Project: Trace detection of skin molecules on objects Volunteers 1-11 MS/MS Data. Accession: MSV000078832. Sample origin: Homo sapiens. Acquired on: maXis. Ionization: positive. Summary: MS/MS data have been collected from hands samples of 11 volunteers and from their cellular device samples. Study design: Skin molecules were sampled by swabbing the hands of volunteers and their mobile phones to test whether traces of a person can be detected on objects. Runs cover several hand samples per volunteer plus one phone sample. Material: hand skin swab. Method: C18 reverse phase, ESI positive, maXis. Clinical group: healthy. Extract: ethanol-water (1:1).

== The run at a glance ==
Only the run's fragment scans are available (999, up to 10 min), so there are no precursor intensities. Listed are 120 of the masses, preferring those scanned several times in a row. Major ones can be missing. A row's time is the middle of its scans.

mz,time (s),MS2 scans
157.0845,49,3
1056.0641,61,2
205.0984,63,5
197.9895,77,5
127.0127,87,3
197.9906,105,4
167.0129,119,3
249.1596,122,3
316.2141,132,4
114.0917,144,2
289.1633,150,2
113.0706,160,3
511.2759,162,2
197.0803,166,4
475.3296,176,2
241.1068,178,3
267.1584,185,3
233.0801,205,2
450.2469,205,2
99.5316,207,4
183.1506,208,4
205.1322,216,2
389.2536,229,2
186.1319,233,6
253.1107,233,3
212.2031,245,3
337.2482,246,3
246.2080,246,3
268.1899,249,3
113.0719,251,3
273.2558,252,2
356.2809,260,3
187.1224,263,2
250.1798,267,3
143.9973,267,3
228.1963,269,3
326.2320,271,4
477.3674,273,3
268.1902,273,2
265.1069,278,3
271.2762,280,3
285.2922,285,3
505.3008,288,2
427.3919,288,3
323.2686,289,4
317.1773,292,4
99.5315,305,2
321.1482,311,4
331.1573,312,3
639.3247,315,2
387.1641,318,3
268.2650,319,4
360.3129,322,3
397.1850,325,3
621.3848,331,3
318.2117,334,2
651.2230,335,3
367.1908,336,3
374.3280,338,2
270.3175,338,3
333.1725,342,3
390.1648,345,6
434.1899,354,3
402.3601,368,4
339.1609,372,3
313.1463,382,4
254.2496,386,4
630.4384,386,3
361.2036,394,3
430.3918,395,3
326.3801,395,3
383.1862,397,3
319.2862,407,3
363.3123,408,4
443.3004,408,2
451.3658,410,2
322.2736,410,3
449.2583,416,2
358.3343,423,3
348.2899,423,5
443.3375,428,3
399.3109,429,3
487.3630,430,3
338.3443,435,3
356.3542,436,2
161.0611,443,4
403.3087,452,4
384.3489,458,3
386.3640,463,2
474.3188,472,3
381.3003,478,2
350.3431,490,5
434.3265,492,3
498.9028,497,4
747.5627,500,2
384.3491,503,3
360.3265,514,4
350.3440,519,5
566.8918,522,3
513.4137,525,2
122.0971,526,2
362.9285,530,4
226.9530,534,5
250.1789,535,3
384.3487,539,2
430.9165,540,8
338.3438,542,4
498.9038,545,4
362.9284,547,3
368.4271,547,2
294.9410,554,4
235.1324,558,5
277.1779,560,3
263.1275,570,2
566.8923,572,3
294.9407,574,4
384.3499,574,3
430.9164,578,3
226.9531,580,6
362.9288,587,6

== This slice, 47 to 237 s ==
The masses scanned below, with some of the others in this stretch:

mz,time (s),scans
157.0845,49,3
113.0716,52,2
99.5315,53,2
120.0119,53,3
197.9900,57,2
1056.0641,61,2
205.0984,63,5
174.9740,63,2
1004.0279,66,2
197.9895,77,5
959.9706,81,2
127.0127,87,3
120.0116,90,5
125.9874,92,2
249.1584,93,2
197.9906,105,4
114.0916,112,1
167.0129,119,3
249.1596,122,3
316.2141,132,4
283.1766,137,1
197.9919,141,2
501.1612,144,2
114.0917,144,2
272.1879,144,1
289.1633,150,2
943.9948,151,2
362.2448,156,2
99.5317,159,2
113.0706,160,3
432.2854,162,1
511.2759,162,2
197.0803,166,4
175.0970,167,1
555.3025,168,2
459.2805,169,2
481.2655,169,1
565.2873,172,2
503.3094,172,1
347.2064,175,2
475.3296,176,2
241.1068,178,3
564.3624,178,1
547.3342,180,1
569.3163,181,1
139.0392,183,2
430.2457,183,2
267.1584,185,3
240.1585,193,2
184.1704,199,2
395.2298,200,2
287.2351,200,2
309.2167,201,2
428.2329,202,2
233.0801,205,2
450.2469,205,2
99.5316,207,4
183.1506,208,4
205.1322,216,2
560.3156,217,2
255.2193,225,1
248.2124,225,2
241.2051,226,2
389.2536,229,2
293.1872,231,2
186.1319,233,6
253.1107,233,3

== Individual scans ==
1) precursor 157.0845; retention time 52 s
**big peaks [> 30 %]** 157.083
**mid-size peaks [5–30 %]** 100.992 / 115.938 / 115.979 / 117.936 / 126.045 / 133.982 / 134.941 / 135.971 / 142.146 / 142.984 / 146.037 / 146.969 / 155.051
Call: Tentative composition C6H14NaO3+. This spectrum alone may not be enough to confirm it. Some main peaks are unassigned, so the spectrum may be mixed.

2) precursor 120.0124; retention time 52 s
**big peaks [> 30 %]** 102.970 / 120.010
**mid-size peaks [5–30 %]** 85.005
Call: Tentative composition C3H6NO2S+. A better scan would help confirm this.

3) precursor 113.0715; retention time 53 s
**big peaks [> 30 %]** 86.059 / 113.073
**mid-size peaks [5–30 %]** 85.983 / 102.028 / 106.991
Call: Tentative composition C5H9N2O+. A better scan would help confirm this.

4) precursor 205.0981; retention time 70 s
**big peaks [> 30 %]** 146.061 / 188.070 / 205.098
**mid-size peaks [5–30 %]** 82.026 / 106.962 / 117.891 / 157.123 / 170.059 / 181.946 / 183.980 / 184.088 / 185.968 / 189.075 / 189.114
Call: Ion C11H13N2O2+, likely [M+H]+ of C11H12N2O2; structure open. Some main peaks are unassigned, so the spectrum may be mixed.

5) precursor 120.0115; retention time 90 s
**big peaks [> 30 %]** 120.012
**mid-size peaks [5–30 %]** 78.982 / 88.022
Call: Tentative composition C3H6NO2S+. A better scan would help confirm this.

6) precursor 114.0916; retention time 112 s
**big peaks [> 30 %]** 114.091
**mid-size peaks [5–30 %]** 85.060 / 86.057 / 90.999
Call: Composition C6H12NO+; not identified further. A better scan would help confirm this.

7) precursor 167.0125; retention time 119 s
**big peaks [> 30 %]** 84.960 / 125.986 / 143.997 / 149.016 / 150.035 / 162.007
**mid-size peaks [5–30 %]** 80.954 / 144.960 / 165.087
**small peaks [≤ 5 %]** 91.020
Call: Likely calcium adduct ion: CaC5H7N2O2+. Confidence 0.86.

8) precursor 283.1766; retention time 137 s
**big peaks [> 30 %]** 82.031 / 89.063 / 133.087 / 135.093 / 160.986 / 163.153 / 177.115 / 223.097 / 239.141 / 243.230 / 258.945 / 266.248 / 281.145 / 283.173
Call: Tentatively Hexaethylene glycol, OCCOCCOCCOCCOCCOCCO or a related isomer (C12H26O7, [M+H]+). Some main peaks are unassigned, so the spectrum may be mixed.

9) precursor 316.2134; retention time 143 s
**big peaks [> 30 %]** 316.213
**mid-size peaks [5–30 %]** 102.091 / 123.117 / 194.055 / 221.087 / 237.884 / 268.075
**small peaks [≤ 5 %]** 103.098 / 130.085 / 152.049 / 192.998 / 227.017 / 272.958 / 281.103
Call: No confident formula. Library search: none.

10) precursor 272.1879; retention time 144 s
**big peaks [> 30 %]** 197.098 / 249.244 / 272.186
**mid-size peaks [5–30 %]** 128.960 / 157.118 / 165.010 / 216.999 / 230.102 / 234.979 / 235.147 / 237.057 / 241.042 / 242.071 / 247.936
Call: No confident formula. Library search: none.

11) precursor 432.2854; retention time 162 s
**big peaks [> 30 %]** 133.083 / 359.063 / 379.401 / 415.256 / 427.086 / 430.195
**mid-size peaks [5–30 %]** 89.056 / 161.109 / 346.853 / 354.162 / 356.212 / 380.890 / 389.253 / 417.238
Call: Tentative composition C18H42NO10+. This spectrum alone may not be enough to confirm it. Some main peaks are unassigned, so the spectrum may be mixed.

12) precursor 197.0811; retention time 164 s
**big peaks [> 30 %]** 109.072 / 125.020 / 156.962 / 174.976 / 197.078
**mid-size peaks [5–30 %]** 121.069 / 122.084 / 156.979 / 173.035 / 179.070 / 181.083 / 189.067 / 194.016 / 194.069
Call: Tentative composition C8H14NaO4+. This ion alone may not settle the call. Some main peaks are unassigned, so the spectrum may be mixed.

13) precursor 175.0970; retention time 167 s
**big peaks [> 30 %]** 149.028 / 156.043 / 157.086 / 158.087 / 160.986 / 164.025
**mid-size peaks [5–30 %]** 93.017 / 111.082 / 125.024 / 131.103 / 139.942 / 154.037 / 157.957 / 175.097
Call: Composition C8H15O4+; not identified further. A better scan would help confirm this. Some main peaks are unassigned, so the spectrum may be mixed.

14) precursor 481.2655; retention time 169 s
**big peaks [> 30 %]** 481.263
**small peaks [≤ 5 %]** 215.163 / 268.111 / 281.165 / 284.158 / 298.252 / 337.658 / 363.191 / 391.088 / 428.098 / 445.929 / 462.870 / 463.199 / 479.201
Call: Composition C20H42NaO11+; not identified further. This ion alone may not settle the call.

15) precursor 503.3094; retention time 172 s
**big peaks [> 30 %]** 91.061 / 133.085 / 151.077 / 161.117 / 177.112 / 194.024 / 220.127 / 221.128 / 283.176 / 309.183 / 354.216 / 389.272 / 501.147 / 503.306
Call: Composition C22H47O12+; not identified further. A better scan would help confirm this.

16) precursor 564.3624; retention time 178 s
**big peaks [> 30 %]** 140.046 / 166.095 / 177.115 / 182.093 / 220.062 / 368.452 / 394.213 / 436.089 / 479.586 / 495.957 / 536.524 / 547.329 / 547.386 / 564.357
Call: Tentative composition C24H54NO13+. A better scan would help confirm this. Some main peaks are unassigned, so the spectrum may be mixed.

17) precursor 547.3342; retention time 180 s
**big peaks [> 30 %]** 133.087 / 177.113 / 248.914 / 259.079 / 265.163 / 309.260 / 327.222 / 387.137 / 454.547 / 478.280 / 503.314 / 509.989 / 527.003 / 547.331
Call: Likely dodecaethylene glycol, OCCOCCOCCOCCOCCOCCOCCOCCOCCOCCOCCOCCO (C24H50O13, [M+H]+). Some main peaks are unassigned, so the spectrum may be mixed.

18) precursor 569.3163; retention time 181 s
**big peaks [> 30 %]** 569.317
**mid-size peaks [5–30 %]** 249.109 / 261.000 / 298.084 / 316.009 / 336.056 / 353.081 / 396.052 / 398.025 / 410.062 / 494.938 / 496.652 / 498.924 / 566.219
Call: Comes out with scan 17, and together they fit one molecule, C24H50O13, as [M+H]+ there and [M+Na]+ here. So this ion is probably C24H50NaO13+.

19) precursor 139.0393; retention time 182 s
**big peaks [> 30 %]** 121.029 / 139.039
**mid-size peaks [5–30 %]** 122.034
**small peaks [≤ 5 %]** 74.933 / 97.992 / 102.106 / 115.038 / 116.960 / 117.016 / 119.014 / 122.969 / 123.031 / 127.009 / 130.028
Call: Composition C7H7O3+; not identified further. A better scan would help confirm this. Confidence 0.95.
Structure candidates for C7H6O3 [M+H]+, most likely first:
- Salicylic acid, O=C(O)c1ccccc1O: 11%
- 6-hydroxy-5-oxocyclohexa-1,3-diene-1-carbaldehyde, O=CC1=CC=CC(=O)C1O: 3%
- something else: 86%
Assigned peaks:
- 121.029 C7H5O2+
- 139.039 precursor

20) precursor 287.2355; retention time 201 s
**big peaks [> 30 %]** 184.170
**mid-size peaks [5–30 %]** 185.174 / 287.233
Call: Likely carboxymethyl-dimethyl-[3-(octanoylamino)propyl]azanium, CCCCCCCC(=O)NCCC[N+](C)(C)CC(=O)[O-] (C15H30N2O3, [M+H]+). Confidence 0.82.
Structure candidates for C15H30N2O3 [M+H]+, most likely first:
- carboxymethyl-dimethyl-[3-(octanoylamino)propyl]azanium, CCCCCCCC(=O)NCCC[N+](C)(C)CC(=O)[O-]: 82%
- something else: 18%
Assigned peaks:
- 184.170 C11H22NO+ (piece *CCCNC(=O)CCCCCCC)
- 287.233 precursor

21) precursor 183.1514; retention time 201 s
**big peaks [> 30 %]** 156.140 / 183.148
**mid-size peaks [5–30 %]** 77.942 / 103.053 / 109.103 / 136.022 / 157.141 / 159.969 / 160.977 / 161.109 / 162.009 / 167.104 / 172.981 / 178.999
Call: Composition C10H19N2O+; not identified further. A better scan would help confirm this. Some main peaks are unassigned, so the spectrum may be mixed.

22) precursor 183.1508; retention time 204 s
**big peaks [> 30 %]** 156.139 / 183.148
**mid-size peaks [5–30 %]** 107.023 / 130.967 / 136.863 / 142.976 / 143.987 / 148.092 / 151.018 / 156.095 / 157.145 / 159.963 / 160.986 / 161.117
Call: Composition C10H19N2O+; not identified further. A better scan would help confirm this.

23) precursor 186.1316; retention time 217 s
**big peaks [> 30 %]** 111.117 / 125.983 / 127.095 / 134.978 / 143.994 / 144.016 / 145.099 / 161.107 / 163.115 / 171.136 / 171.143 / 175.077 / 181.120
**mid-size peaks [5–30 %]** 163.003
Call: No confident formula. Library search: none.

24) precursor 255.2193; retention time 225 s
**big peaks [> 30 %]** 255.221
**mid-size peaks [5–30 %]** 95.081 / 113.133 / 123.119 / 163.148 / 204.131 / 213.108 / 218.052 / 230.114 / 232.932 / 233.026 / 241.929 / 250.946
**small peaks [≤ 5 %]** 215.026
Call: No confident formula. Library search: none.

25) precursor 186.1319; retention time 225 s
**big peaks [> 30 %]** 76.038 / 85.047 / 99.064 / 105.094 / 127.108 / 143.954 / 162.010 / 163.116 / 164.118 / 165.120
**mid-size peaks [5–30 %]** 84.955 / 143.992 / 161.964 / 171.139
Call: No confident formula. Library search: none.

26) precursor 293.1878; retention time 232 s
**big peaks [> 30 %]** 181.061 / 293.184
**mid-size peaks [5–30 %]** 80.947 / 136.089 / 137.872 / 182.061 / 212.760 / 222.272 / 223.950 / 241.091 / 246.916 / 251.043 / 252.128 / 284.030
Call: Tentative composition C16H25N2O3+.

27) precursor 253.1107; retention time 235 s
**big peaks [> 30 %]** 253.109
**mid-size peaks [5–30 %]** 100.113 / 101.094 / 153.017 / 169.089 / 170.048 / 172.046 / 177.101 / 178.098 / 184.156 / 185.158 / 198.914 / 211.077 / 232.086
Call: Formula candidates: C14H13N4O+, score 0.19. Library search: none.

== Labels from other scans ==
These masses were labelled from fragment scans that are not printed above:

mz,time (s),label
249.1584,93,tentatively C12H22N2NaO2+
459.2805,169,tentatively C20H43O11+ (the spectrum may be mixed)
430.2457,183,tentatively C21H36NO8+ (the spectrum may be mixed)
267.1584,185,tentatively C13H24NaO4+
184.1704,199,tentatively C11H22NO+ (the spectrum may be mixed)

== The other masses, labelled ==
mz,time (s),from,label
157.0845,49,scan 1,tentatively C6H14NaO3+ (the spectrum may be mixed)
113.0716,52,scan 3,tentatively C5H9N2O+
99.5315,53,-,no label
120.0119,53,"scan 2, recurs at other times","tentatively C3H6NO2S+ (perhaps background, or a peak's tail)"
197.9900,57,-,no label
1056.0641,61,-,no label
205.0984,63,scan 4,probably C11H12N2O2 [M+H]+ (the spectrum may be mixed)
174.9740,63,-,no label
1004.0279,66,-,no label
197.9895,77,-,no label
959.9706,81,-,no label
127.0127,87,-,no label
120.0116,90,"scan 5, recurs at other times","tentatively C3H6NO2S+ (perhaps background, or a peak's tail)"
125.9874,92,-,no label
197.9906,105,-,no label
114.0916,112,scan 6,probably C6H12NO+
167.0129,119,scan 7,probably a calcium adduct ion
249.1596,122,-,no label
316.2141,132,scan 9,no label
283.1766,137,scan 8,"tentatively Hexaethylene glycol or an isomer, C12H26O7 [M+H]+ (the spectrum may be mixed), usually a lab contaminant"
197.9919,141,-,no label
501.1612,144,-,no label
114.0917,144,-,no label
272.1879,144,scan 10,no label
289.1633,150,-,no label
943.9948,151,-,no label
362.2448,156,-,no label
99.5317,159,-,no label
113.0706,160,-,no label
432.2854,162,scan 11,tentatively C18H42NO10+ (the spectrum may be mixed)
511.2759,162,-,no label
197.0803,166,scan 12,tentatively C8H14NaO4+ (the spectrum may be mixed)
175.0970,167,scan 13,probably C8H15O4+ (the spectrum may be mixed)
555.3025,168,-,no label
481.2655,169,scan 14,probably C20H42NaO11+
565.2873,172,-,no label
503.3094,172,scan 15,probably C22H47O12+
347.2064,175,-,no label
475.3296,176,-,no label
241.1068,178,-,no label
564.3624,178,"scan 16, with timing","probably [M+NH4]+ of the molecule that gives 547.3342 (likely dodecaethylene glycol), usually a lab contaminant"
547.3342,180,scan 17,"likely dodecaethylene glycol, C24H50O13 [M+H]+ (the spectrum may be mixed), usually a lab contaminant"
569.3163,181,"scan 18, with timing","probably [M+Na]+ of the molecule that gives 547.3342 (likely dodecaethylene glycol), usually a lab contaminant"
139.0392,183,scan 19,probably C7H7O3+
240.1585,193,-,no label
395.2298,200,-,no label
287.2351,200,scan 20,"likely carboxymethyl-dimethyl-[3-(octanoylamino)propyl]azanium, C15H30N2O3 [M+H]+, usually a lab contaminant"
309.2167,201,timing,"probably [M+Na]+ of the molecule that gives 287.2351 (C15H30N2O3), usually a lab contaminant"
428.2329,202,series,"likely an ethoxylated polymer, in a series 44.026 Da apart in neutral mass"
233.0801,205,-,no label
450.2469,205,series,"likely an ethoxylated polymer, in a series 44.026 Da apart in neutral mass"
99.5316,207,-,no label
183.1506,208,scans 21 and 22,probably C10H19N2O+ (the spectrum may be mixed)
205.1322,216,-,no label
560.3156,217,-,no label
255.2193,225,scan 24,no label
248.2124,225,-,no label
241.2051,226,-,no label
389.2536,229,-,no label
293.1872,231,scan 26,tentatively C16H25N2O3+
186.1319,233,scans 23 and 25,no label
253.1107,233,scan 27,no label

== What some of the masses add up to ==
- At 180 s, 3 masses probably come from one molecule, likely dodecaethylene glycol (C24H50O13), usually a lab contaminant: 547.3342 [M+H]+, 569.3163 [M+Na]+ and 564.3624 [M+NH4]+.
- At 200 s, 2 masses probably come from one molecule, likely carboxymethyl-dimethyl-[3-(octanoylamino)propyl]azanium (C15H30N2O3), usually a lab contaminant: 287.2351 [M+H]+ and 309.2167 [M+Na]+.